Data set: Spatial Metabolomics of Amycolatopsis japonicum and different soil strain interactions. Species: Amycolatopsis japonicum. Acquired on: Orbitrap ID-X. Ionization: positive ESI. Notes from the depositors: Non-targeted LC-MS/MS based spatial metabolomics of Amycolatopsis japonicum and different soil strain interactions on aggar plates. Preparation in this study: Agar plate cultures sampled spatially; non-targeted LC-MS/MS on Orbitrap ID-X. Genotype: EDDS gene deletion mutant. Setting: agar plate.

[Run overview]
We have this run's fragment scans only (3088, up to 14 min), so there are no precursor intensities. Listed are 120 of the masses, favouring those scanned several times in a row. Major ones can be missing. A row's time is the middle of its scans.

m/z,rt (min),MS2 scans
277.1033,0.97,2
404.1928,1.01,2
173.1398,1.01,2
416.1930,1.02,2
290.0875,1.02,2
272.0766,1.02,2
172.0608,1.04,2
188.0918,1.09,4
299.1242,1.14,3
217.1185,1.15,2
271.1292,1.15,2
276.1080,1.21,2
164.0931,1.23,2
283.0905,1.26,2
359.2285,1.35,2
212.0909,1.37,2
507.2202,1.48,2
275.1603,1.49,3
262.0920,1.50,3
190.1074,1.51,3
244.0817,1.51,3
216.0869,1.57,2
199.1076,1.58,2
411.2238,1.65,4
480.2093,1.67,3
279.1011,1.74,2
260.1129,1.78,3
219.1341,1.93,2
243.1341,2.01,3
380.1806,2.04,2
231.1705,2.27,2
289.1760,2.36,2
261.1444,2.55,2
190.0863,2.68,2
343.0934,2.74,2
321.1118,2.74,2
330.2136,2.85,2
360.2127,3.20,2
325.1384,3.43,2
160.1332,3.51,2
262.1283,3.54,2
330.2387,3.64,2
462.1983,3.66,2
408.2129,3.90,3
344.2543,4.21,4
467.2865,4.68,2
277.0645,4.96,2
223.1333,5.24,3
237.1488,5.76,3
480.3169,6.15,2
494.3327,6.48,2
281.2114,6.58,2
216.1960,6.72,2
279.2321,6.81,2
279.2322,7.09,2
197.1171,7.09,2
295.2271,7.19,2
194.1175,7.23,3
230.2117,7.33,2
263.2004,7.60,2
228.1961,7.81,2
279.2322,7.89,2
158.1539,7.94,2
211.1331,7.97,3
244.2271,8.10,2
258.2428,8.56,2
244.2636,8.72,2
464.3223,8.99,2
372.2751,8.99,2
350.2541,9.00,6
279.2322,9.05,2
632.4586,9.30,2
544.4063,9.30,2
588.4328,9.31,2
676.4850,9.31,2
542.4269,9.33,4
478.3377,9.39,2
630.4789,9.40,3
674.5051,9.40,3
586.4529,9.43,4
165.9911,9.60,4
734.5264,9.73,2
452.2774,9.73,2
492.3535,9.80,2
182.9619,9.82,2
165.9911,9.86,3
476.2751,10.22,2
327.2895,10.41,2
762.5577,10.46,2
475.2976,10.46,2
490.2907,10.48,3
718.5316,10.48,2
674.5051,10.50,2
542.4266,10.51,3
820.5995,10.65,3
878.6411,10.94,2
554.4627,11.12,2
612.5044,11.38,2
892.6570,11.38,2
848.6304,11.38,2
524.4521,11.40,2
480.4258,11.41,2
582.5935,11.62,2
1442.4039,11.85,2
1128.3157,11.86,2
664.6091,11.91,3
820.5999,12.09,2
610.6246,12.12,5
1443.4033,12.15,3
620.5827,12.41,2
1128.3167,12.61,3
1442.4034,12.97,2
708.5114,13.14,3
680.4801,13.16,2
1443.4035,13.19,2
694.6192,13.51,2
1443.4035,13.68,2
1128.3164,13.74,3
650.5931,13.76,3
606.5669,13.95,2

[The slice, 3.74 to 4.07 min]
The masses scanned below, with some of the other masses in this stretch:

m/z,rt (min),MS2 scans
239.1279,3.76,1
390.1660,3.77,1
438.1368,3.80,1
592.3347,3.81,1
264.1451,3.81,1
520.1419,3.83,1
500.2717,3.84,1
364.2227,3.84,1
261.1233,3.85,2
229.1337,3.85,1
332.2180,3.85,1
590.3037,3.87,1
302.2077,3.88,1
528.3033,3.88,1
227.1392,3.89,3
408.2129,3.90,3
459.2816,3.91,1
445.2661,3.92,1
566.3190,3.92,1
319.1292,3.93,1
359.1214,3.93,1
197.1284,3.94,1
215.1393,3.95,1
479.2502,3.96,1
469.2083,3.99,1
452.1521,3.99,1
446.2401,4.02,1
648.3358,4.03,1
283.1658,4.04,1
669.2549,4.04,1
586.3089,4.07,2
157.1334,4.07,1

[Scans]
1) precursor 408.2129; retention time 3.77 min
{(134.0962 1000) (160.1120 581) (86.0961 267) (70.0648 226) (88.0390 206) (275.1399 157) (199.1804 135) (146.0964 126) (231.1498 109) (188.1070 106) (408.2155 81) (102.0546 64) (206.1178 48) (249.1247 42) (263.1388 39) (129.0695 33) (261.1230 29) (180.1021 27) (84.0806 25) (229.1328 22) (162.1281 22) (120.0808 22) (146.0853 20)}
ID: Likely formula C20H29N3O6 ([M+H]+, ion C20H30N3O6+). Confidence 0.86. Likely class: Carboxylic acids and derivatives. This scan alone may not settle the call.
Possible structures for C20H29N3O6 [M+H]+ (probability): CC(C)CC(NC(=O)CCC(NC(=O)C(N)Cc1ccccc1)C(=O)O)C(=O)O (in silico), p=0.13; other, p=0.87
Fragment ions: 70.0648 C4H8N+; 86.0961 C5H12N+; 88.0390 C3H6NO2+; 102.0546 C4H8NO2+; 134.0962 C9H12N+; 146.0964 C10H12N+; 160.1120 C11H14N+; 188.1070 C12H14NO+; 199.1804 C11H23N2O+; 206.1178 C12H16NO2+; 408.2155 precursor

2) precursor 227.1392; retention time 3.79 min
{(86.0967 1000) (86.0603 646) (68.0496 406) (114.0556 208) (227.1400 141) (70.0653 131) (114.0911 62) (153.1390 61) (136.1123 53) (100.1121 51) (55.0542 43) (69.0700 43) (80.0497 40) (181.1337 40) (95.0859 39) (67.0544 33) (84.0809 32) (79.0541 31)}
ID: Tentative: cyclo(L-Leu-L-4-Hyp) (C11H18N2O3, [M+H]+), C1(CC(C)C)NC(=O)C2CC(O)CN2C1=O, or a close isomer. Class: Organic acids and derivatives / Carboxylic acids and derivatives.
Fragment ions: 68.0496 C4H6N+; 86.0603 C4H8NO+; 86.0967 C5H12N+; 114.0556 C5H8NO2+; 114.0911 C6H12NO+; 136.1123 C9H14N+; 153.1390 C9H17N2+; 181.1337 C10H17N2O+; 227.1400 precursor

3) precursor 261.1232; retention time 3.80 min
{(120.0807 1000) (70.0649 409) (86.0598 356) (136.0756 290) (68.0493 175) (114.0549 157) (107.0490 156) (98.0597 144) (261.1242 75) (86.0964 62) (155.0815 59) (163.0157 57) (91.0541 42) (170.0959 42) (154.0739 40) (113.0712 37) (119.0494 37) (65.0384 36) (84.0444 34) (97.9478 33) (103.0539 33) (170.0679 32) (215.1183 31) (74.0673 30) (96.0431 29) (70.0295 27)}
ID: The ion is C14H17N2O3+. Confidence 1.00. Likely class: Carboxylic acids and derivatives.
Fragment ions: 68.0493 C4H6N+; 70.0649 C4H8N+; 86.0598 C4H8NO+; 86.0964 C5H12N+; 91.0541 C7H7+; 98.0597 C5H8NO+; 107.0490 C7H7O+; 114.0549 C5H8NO2+; 120.0807 C8H10N+; 136.0756 C8H10NO+; 155.0815 C7H11N2O2+; 170.0959 C12H12N+; 261.1242 precursor

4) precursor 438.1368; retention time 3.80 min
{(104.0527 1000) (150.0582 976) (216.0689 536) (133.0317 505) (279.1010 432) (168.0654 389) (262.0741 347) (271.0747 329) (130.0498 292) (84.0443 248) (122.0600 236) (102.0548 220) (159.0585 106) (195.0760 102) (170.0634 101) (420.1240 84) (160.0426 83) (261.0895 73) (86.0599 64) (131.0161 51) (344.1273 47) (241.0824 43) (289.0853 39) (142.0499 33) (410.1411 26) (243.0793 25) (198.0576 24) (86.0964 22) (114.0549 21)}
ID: Likely formula C16H27N3O7S2 ([M+H]+, ion C16H28N3O7S2+). Confidence 0.97. Likely class: Carboxylic acids and derivatives.
Possible structures for C16H27N3O7S2 [M+H]+ (probability): CSCCC(NC(=O)CCC(NC(=O)C(CCSC)NC=O)C(=O)O)C(=O)O (in silico), p=0.18; other, p=0.82
Fragment ions: 84.0443 C4H6NO+; 86.0599 C4H8NO+; 102.0548 C4H8NO2+; 104.0527 C4H10NS+; 122.0600 C7H8NO+; 130.0498 C5H8NO3+; 131.0161 C5H7O2S+; 133.0317 C5H9O2S+; 150.0582 C5H12NO2S+; 159.0585 C6H11N2OS+; 160.0426 C6H10NO2S+; 168.0654 C8H10NO3+; 170.0634 C8H12NOS+; 195.0760 C9H11N2O3+; 216.0689 C9H14NO3S+; 261.0895 C10H17N2O4S+; 262.0741 C10H16NO5S+; 271.0747 C11H15N2O4S+; 279.1010 C10H19N2O5S+; 344.1273 C14H22N3O5S+; 420.1240 C16H26N3O6S2+

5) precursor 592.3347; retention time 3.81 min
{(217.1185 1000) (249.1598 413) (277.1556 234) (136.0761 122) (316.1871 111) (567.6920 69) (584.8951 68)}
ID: Likely formula C29H45N5O8 ([M+H]+, ion C29H46N5O8+). Confidence 0.99.
Possible structures for C29H45N5O8 [M+H]+ (probability): CC(C)CC(NC(=O)C(N)Cc1ccc(O)cc1)C(=O)NC(C(=O)N1CCCC1C(=O)NC(C(=O)O)C(C)O)C(C)C (in silico), p=0.06; CCC(C)C(NC(=O)C(N)Cc1ccc(O)cc1)C(=O)NC(C(=O)N1CCCC1C(=O)NC(C(=O)O)C(C)O)C(C)C (in silico), p=0.05; other, p=0.89
Fragment ions: 136.0761 C8H10NO+; 217.1185 C9H17N2O4+; 249.1598 C14H21N2O2+; 316.1871 C14H26N3O5+

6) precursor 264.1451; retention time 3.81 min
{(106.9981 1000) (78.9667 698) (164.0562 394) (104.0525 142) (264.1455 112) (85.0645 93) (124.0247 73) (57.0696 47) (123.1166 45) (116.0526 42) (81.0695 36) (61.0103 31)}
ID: Fragments with one fitting formula: 164.0562 C6H6N5O+, 85.0645 C5H9O+. Tentative formulas, best first: C12H26NOS2+ 0.37. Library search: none.

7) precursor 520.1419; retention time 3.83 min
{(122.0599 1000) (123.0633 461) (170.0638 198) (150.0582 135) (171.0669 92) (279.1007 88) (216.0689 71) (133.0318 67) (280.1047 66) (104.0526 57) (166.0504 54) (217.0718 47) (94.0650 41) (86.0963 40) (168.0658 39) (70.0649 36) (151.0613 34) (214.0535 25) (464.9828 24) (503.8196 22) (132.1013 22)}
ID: Tentative composition C20H30N3O9S2+. Confidence 0.51.
Fragment ions: 86.0963 C5H12N+; 94.0650 C6H8N+; 104.0526 C4H10NS+; 122.0599 C7H8NO+; 133.0318 C5H9O2S+; 150.0582 C5H12NO2S+; 166.0504 C8H8NO3+; 170.0638 C8H12NOS+; 216.0689 C9H14NO3S+; 217.0718 C10H17OS2+

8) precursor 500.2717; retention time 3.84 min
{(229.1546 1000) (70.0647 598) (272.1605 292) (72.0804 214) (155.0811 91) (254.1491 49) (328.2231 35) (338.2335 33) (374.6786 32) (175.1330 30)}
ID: Likely formula C22H37N5O8 ([M+H]+, ion C22H38N5O8+). Confidence 0.98. Likely class: Polypeptides.
Fragment ions: 70.0647 C4H8N+; 72.0804 C4H10N+; 155.0811 C7H11N2O2+; 229.1546 C11H21N2O3+; 254.1491 C12H20N3O3+; 272.1605 C12H22N3O4+

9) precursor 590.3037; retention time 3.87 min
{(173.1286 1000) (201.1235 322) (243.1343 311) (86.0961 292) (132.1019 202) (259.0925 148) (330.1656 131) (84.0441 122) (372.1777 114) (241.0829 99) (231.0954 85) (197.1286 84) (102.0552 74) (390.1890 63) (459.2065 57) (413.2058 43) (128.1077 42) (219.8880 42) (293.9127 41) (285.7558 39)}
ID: Likely formula C25H43N5O11 ([M+H]+, ion C25H44N5O11+). Confidence 1.00. Likely class: Carboxylic acids and derivatives.
Fragment ions: 84.0441 C4H6NO+; 86.0961 C5H12N+; 102.0552 C4H8NO2+; 128.1077 C7H14NO+; 132.1019 C6H14NO2+; 173.1286 C8H17N2O2+; 197.1286 C10H17N2O2+; 201.1235 C9H17N2O3+; 243.1343 C11H19N2O4+; 259.0925 C10H15N2O6+; 330.1656 C14H24N3O6+; 372.1777 C18H28O8+•; 413.2058 C23H29N2O5+; 459.2065 C19H31N4O9+

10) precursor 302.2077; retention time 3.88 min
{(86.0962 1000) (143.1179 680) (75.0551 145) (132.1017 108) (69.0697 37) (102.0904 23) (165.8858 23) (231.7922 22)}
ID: Likely formula C14H27N3O4 ([M+H]+, ion C14H28N3O4+). Confidence 0.98.
Possible structures for C14H27N3O4 [M+H]+ (probability): Gly-Ile-Ile, CCC(C)C(NC(=O)C(NC(=O)CN)C(C)CC)C(=O)O, p=0.17; Gly-Leu-Ile, CCC(C)C(NC(=O)C(CC(C)C)NC(=O)CN)C(=O)O, p=0.05; Gly-Ile-Leu, CCC(C)C(NC(=O)CN)C(=O)NC(CC(C)C)C(=O)O, p=0.04; other, p=0.74
Fragment ions: 75.0551 C2H7N2O+; 86.0962 C5H12N+; 132.1017 C6H14NO2+; 143.1179 C7H15N2O+

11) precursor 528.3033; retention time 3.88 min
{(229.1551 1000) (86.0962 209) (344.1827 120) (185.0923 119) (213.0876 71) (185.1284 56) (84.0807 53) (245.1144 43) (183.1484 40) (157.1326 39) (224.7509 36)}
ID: Likely formula C24H41N5O8 ([M+H]+, ion C24H42N5O8+). Confidence 0.74.
Possible structures for C24H41N5O8 [M+H]+ (probability): CCC(C)C(NC(=O)C(C)N)C(=O)NC(CC(=O)O)C(=O)N1CCCC1C(=O)NC(CC(C)C)C(=O)O (in silico), p=0.14; other, p=0.86
Fragment ions: 84.0807 C5H10N+; 86.0962 C5H12N+; 185.0923 C8H13N2O3+; 185.1284 C9H17N2O2+; 213.0876 C9H13N2O4+; 229.1551 C11H21N2O3+; 344.1827 C17H28O7+•

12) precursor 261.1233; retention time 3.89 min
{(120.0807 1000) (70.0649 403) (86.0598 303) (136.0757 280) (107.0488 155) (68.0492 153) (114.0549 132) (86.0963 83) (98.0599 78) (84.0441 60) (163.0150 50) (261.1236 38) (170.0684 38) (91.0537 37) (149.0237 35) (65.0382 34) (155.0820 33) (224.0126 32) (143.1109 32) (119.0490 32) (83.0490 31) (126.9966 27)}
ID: Likely formula C14H16N2O3 ([M+H]+, ion C14H17N2O3+). Confidence 0.94. Likely class: Carboxylic acids and derivatives.
Fragment ions: 68.0492 C4H6N+; 70.0649 C4H8N+; 84.0441 C4H6NO+; 86.0598 C4H8NO+; 86.0963 C5H12N+; 98.0599 C5H8NO+; 107.0488 C7H7O+; 114.0549 C5H8NO2+; 120.0807 C8H10N+; 136.0757 C8H10NO+; 261.1236 precursor

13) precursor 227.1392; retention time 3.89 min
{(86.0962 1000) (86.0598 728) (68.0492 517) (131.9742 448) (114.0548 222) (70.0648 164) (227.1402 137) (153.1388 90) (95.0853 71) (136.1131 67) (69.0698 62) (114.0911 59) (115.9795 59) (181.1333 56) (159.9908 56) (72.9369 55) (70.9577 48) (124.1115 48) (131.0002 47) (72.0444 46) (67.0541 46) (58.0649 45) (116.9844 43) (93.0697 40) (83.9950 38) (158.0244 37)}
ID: Tentative: cyclo(L-Leu-L-4-Hyp) (C11H18N2O3, [M+H]+), CC(C)CC1NC(=O)C2CC(O)CN2C1=O, or a close isomer. Belongs to Organic acids and derivatives / Carboxylic acids and derivatives.
Fragment ions: 58.0649 C3H8N+; 67.0541 C5H7+; 68.0492 C4H6N+; 69.0698 C5H9+; 70.0648 C4H8N+; 72.0444 C3H6NO+; 86.0598 C4H8NO+; 86.0962 C5H12N+; 93.0697 C7H9+; 114.0548 C5H8NO2+; 114.0911 C6H12NO+; 124.1115 C8H14N+; 153.1388 C9H17N2+; 181.1333 C10H17N2O+; 227.1402 precursor

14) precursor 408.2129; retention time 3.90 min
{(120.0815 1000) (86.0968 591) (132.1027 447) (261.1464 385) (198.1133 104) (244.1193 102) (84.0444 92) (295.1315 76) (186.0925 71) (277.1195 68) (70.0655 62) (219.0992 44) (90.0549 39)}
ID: Likely formula C20H29N3O6 ([M+H]+, ion C20H30N3O6+). Confidence 1.00. Likely class: Carboxylic acids and derivatives.
Possible structures for C20H29N3O6 [M+H]+ (probability): CC(C)CC(NC(=O)CCC(NC(=O)C(N)Cc1ccccc1)C(=O)O)C(=O)O (in silico), p=0.16; other, p=0.84
Fragment ions: 70.0655 C4H8N+; 84.0444 C4H6NO+; 86.0968 C5H12N+; 120.0815 C8H10N+; 244.1193 C14H16N2O2+•; 261.1464 C14H19N3O2+•; 295.1315 C19H19O3+

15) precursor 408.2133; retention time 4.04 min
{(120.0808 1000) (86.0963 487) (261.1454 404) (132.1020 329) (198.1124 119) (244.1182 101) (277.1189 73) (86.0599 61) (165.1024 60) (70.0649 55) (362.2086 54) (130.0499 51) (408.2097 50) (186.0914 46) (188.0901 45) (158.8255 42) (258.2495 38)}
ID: Likely formula C20H29N3O6 ([M+H]+, ion C20H30N3O6+). Confidence 0.99. Likely class: Carboxylic acids and derivatives.
Possible structures for C20H29N3O6 [M+H]+ (probability): CC(C)CC(NC(=O)CCC(NC(=O)C(N)Cc1ccccc1)C(=O)O)C(=O)O (in silico), p=0.16; other, p=0.84
Fragment ions: 70.0649 C4H8N+; 86.0599 C4H8NO+; 86.0963 C5H12N+; 120.0808 C8H10N+; 130.0499 C5H8NO3+; 132.1020 C6H14NO2+; 165.1024 C9H13N2O+; 186.0914 C12H12NO+; 198.1124 C10H16NO3+; 244.1182 C11H18NO5+; 277.1189 C14H17N2O4+; 408.2097 precursor

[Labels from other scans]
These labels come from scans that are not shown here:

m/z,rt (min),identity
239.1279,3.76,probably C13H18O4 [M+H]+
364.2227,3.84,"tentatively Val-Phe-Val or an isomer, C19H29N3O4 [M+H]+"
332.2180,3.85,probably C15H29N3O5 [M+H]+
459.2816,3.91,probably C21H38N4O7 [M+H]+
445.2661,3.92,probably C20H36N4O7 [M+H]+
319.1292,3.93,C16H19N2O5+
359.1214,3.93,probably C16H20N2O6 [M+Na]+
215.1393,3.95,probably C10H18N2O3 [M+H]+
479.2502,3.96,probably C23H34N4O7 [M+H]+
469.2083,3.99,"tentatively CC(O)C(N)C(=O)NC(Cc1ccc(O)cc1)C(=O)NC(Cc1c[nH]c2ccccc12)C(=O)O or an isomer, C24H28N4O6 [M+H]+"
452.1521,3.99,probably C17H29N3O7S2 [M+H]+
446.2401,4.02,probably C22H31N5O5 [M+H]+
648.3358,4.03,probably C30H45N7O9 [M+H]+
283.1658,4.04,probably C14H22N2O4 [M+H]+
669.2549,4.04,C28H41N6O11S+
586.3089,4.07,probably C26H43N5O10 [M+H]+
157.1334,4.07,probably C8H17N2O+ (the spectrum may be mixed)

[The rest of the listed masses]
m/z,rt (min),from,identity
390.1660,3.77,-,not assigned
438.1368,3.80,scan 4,probably C16H27N3O7S2 [M+H]+
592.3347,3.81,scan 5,probably C29H45N5O8 [M+H]+
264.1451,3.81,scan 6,not assigned
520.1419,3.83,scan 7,tentatively C20H30N3O9S2+
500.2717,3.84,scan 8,probably C22H37N5O8 [M+H]+
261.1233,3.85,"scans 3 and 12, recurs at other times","probably C14H16N2O3 [M+H]+ (perhaps background, or a peak's tail)"
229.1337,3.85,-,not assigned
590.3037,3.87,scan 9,probably C25H43N5O11 [M+H]+
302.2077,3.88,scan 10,probably C14H27N3O4 [M+H]+
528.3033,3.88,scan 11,probably C24H41N5O8 [M+H]+
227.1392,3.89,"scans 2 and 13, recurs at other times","tentatively cyclo(L-Leu-L-4-Hyp) or an isomer, C11H18N2O3 [M+H]+ (perhaps background, or a peak's tail)"
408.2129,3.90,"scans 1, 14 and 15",probably C20H29N3O6 [M+H]+
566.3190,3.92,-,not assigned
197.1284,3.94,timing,probably [M+H-H2O]+ of the molecule that gives 215.1393 (C10H18N2O3)

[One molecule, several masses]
- At 3.95 min, 2 masses probably come from one molecule, C10H18N2O3: 215.1393 [M+H]+ and 197.1284 [M+H-H2O]+.